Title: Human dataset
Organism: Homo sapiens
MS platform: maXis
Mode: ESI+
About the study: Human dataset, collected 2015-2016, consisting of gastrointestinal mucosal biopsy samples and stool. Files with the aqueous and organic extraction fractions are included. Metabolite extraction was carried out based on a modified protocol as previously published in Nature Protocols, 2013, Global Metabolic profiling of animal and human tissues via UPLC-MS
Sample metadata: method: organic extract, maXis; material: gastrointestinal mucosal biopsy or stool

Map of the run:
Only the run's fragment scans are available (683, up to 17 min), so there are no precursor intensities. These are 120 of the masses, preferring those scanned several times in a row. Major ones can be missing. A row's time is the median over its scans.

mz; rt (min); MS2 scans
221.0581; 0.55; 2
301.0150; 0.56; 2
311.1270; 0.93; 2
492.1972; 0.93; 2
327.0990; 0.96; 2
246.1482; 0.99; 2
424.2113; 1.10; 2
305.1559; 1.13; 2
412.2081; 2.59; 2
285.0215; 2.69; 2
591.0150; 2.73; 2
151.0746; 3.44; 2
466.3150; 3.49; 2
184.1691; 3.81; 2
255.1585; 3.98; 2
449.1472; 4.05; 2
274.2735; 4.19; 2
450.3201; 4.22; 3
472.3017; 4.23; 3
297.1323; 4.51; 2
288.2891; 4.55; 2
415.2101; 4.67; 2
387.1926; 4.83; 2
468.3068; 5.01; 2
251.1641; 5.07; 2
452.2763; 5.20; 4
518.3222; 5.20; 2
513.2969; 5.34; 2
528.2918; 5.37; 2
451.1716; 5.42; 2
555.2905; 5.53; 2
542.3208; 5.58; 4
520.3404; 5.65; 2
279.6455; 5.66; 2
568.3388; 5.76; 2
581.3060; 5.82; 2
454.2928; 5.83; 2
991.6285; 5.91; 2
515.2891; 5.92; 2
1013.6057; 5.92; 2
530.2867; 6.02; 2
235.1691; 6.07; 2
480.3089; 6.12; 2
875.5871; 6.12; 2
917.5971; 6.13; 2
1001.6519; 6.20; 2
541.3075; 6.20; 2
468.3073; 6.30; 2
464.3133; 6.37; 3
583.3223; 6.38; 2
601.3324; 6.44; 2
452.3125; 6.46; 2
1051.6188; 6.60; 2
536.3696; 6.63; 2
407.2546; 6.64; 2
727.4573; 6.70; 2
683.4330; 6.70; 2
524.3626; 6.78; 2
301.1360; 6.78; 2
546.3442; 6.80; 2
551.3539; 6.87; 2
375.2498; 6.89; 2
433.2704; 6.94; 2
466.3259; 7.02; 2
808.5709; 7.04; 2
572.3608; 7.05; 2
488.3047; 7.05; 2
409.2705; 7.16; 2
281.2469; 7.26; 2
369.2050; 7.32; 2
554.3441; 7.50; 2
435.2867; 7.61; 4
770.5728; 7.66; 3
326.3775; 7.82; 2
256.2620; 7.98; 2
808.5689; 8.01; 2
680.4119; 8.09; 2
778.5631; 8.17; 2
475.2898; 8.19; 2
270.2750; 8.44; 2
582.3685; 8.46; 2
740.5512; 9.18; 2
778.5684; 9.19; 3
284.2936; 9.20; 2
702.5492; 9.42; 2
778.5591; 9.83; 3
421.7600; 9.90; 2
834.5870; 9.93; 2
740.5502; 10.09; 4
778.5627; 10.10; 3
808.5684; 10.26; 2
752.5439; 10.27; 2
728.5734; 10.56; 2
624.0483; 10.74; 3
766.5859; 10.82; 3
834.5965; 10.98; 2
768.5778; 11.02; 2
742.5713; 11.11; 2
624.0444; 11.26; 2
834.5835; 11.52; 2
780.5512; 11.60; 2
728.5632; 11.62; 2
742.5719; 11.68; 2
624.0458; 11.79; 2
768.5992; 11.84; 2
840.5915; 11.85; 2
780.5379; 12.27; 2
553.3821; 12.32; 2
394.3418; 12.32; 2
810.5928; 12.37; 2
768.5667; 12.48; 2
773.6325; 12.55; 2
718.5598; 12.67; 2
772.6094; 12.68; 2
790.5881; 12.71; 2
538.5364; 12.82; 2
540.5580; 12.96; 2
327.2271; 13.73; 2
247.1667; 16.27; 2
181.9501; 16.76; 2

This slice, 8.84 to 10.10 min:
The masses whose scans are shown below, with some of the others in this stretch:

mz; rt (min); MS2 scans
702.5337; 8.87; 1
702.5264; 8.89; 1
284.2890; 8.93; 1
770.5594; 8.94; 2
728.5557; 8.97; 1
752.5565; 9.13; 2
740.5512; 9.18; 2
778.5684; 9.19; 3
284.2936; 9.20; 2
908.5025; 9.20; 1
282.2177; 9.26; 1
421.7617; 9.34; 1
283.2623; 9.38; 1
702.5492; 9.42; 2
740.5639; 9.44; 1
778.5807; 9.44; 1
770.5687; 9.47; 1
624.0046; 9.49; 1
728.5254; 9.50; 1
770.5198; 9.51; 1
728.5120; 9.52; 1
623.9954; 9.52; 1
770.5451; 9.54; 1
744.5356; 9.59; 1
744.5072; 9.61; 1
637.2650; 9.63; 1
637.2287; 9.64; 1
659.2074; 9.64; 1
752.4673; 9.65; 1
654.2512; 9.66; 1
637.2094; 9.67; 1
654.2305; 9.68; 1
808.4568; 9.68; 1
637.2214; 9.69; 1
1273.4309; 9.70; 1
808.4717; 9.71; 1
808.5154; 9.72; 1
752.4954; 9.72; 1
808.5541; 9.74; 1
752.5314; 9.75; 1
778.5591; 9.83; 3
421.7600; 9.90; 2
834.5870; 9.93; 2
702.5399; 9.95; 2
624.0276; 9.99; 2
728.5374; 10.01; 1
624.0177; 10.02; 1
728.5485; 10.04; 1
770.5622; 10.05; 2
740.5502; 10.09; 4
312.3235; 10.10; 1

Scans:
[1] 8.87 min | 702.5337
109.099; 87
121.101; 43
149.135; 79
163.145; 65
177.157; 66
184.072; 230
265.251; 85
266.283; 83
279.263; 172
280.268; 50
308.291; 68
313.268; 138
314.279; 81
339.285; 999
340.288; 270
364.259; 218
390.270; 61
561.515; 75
Tentative composition C35H76NO12+. This spectrum alone may not be enough to confirm it. Much of the strong signal is not assigned to this ion.

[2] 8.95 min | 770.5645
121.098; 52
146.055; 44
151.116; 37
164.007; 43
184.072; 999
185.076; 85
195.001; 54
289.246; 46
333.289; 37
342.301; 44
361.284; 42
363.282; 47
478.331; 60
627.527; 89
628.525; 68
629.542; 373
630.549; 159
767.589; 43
Composition C43H81NO8P+; not identified further.
Annotated peaks:
- 361.284: C20H42O3P+
- 628.525: C40H70NO4+

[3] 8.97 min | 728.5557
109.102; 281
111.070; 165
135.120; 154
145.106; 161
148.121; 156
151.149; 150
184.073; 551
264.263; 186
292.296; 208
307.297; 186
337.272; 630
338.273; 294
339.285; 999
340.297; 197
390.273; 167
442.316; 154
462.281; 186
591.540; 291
Tentative composition C41H79NO7P+.

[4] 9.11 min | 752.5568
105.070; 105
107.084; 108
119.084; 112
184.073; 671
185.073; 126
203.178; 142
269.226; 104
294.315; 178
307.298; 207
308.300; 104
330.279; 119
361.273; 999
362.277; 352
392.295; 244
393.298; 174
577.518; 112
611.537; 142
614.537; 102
Composition C43H79NO7P+; not identified further.
Annotated peaks:
- 105.070: C8H9+
- 107.084: C8H11+
- 119.084: C9H11+
- 203.178: C15H23+
- 269.226: C20H29+
- 294.315: C20H40N+
- 307.298: C21H39O+
- 330.279: C22H36NO+
- 361.273: C23H37O3+
- 392.295: C27H38NO+
- 393.298: C24H41O4+
- 577.518: C37H69O4+
- 611.537: C41H71O3+

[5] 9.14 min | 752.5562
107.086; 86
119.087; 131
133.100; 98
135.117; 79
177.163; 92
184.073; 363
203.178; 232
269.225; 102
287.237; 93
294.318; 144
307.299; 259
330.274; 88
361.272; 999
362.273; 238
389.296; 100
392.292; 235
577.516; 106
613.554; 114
Tentative composition C43H79NO7P+. This scan alone may not settle the call.
Annotated peaks:
- 107.086: C8H11+
- 133.100: C10H13+
- 135.117: C10H15+
- 177.163: C13H21+
- 203.178: C15H23+
- 269.225: C20H29+
- 287.237: C20H31O+
- 307.299: C21H39O+
- 361.272: C23H37O3+
- 577.516: C37H69O4+
- 613.554: C41H73O3+

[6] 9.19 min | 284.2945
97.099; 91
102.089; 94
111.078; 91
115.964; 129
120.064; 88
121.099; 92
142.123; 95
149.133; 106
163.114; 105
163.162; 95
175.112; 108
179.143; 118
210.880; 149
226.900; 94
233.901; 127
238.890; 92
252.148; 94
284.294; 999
Tentative composition C18H38NO+.

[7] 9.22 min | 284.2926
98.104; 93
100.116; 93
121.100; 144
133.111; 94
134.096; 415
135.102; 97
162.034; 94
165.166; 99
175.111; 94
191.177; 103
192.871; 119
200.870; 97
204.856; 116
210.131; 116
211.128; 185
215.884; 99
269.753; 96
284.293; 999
Tentative composition C18H38NO+. This scan alone may not settle the call.

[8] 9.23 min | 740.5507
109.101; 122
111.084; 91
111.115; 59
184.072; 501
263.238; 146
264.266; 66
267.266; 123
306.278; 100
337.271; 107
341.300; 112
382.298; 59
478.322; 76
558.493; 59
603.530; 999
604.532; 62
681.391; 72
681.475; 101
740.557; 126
Neutral losses: C3H9N to 681.475. Fragments with one fitting formula: 109.101 C8H13+.

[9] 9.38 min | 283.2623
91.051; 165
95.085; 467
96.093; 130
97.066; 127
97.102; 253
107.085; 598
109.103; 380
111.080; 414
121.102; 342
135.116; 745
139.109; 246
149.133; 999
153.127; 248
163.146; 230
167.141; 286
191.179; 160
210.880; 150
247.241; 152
Composition C18H35O2+; not identified further. This scan alone may not settle the call.

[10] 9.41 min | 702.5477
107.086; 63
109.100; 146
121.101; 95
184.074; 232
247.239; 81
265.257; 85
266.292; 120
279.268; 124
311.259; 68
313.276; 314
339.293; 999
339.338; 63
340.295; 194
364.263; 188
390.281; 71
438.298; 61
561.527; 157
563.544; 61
Composition C39H77NO7P+; not identified further.

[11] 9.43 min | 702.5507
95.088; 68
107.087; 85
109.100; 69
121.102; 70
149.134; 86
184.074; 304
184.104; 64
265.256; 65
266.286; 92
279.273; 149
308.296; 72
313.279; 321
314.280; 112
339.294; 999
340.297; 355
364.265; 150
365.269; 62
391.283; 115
Fragments with one fitting formula: 109.100 C8H13+.

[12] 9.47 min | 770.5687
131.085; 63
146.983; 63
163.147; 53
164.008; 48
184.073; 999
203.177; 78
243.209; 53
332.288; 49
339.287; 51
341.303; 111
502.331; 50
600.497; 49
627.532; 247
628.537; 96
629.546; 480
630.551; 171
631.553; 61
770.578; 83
Composition C43H81NO8P+; not identified further.
Annotated peaks:
- 131.085: C10H11+
- 146.983: C4H4O4P+
- 163.147: C12H19+
- 203.177: C15H23+
- 243.209: C18H27+
- 339.287: C21H39O3+
- 341.303: C21H41O3+
- 600.497: C38H66NO4+
- 627.532: C41H71O4+
- 629.546: C41H73O4+

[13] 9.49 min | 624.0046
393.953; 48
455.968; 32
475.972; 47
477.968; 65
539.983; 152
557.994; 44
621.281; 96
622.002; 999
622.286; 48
Reads as inorganic or metal-containing ion.

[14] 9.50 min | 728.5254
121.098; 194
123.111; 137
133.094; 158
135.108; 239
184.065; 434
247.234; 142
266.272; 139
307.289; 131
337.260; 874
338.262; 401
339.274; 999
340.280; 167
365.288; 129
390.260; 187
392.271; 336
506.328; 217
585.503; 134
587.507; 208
A weak lead: HexCer 32:0;O4, C38H75NO10, [M+Na]+. This ion alone may not settle the call.
Annotated peaks:
- 337.260: C20H35NO3+•
- 365.288: C19H41O6+
- 392.271: C27H36O2+•
- 585.503: C35H69O6+

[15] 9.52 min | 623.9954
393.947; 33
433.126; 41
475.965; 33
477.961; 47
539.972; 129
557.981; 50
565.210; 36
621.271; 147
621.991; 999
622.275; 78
Reads as inorganic or metal-containing ion.

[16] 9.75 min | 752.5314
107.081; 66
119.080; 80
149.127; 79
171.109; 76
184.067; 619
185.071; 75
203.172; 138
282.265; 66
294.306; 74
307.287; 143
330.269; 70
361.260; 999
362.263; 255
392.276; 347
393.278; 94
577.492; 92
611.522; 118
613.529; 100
Fragments with one fitting formula: 149.127 C6H17N2O2+, 119.080 C4H11N2O2+, 107.081 C3H11N2O2+.

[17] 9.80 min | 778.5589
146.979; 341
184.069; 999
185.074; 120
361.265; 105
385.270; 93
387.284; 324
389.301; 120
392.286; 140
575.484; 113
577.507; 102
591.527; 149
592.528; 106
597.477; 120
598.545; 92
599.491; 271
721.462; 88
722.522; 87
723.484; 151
Tentative composition C41H81NO10P+.

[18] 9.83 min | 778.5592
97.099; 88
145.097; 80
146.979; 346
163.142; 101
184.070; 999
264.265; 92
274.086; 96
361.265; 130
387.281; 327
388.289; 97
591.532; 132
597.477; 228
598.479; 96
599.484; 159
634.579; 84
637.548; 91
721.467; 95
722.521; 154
Tentative composition C41H81NO10P+.
Annotated peaks:
- 146.979: C3HNO6+•
- 591.532: C38H71O4+
- 599.484: C35H67O7+
- 637.548: C36H78O6P+

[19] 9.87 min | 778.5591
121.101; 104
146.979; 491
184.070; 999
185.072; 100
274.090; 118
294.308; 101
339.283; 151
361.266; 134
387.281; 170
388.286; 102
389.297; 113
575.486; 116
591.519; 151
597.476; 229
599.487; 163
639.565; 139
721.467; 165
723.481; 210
Tentative composition C41H81NO10P+.
Annotated peaks:
- 121.101: C9H13+
- 146.979: C3HNO6+•
- 274.090: C11H16NO7+
- 575.486: C33H67O7+

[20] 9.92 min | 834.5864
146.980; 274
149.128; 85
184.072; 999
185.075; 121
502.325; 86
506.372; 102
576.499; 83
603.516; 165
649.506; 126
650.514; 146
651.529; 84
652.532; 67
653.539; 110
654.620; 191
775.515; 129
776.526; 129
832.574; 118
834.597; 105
Neutral losses: C3H9N to 775.515.

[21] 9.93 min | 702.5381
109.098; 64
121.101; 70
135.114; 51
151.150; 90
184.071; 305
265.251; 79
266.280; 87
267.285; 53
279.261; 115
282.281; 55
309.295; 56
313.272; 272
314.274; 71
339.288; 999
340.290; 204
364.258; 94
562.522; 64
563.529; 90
[M+H]+ of PE O-34:2, C39H76NO7P.
Annotated peaks:
- 121.101: C9H13+
- 265.251: C18H33O+
- 313.272: C19H37O3+
- 339.288: C21H39O3+
- 364.258: C18H39NO4P+

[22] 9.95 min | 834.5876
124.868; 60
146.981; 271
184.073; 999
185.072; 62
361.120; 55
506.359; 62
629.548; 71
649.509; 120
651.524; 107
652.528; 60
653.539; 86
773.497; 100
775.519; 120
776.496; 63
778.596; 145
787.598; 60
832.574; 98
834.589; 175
Unknown.

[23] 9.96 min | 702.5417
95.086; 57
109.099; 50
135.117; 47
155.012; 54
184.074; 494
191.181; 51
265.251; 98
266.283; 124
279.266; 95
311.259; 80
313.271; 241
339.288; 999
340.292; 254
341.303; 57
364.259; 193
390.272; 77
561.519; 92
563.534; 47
Composition C39H77NO7P+; not identified further.
Annotated peaks:
- 95.086: C7H11+
- 135.117: C10H15+
- 265.251: C18H33O+
- 266.283: C18H36N+
- 279.266: C19H35O+
- 313.271: C19H37O3+
- 339.288: C21H39O3+
- 341.303: C21H41O3+
- 364.259: C18H39NO4P+
- 390.272: C20H41NO4P+
- 561.519: C37H69O3+
- 563.534: C37H71O3+

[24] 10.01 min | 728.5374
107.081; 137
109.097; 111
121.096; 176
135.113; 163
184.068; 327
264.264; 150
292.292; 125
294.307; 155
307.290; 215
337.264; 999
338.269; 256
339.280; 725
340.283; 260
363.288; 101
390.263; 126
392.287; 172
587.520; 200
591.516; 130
Neutral losses: C2H8NO4P to 587.520. Fragments with one fitting formula: 121.096 C4H13N2O2+.

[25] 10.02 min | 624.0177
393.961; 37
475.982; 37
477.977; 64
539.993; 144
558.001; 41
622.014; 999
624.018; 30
Reads as inorganic or metal-containing ion.

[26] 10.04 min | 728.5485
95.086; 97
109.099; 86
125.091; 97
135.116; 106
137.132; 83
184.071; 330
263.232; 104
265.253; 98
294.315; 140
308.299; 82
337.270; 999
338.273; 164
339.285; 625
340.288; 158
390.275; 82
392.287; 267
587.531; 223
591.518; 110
Neutral losses: C2H8NO4P to 587.531. Fragments with one fitting formula: 137.132 C10H17+, 135.116 C10H15+, 95.086 C7H11+.

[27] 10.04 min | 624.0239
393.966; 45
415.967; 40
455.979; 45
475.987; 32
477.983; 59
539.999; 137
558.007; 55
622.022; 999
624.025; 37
Reads as inorganic or metal-containing ion. This scan alone may not settle the call.

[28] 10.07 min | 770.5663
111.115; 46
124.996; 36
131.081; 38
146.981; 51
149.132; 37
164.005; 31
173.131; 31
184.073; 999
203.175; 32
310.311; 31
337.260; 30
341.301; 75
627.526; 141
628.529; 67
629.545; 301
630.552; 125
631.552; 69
Composition C43H81NO8P+; not identified further. Likely class: Glycerophospholipids.
Annotated peaks:
- 111.115: C8H15+
- 629.545: C41H73O4+
- 630.552: C37H77NO4P+

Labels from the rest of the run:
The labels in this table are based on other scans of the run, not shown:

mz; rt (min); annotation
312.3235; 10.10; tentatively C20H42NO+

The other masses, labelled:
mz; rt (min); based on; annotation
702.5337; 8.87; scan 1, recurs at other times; tentatively C35H76NO12+ (the spectrum may be mixed) (perhaps background, or a peak's tail)
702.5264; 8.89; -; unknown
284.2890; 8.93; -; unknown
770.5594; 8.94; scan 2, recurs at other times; C43H81NO8P+ (perhaps background, or a peak's tail)
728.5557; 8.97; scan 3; tentatively C41H79NO7P+
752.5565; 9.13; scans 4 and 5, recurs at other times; C43H79NO7P+ (perhaps background, or a peak's tail)
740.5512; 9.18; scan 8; unknown
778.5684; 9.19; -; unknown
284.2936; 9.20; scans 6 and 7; tentatively C18H38NO+
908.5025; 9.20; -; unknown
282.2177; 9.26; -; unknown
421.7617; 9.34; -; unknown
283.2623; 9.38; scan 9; probably C18H35O2+
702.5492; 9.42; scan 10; probably C39H77NO7P+
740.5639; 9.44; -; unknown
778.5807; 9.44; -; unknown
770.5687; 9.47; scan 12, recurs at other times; C43H81NO8P+ (perhaps background, or a peak's tail)
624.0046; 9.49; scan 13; probably an inorganic or metal-containing ion
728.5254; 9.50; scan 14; tentatively HexCer 32:0;O4, C38H75NO10 [M+Na]+
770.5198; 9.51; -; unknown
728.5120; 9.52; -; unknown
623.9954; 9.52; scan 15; probably an inorganic or metal-containing ion
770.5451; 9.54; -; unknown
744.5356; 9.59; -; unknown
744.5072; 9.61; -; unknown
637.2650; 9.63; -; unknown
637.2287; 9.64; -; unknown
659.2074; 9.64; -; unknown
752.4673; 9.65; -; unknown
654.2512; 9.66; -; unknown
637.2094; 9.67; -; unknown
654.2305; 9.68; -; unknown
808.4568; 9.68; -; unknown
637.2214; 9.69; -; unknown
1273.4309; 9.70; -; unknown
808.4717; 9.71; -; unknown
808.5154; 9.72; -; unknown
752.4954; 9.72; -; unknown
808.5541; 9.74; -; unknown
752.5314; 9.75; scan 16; unknown
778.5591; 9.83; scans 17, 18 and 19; tentatively C41H81NO10P+
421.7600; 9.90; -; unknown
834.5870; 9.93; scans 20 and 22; unknown
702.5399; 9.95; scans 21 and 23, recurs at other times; PE O-34:2, C39H76NO7P [M+H]+ (perhaps background, or a peak's tail)
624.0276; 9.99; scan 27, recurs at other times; probably an inorganic or metal-containing ion (perhaps background, or a peak's tail)
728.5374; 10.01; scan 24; unknown
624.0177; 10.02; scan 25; probably an inorganic or metal-containing ion
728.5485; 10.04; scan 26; unknown
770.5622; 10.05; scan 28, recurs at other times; C43H81NO8P+ (perhaps background, or a peak's tail)
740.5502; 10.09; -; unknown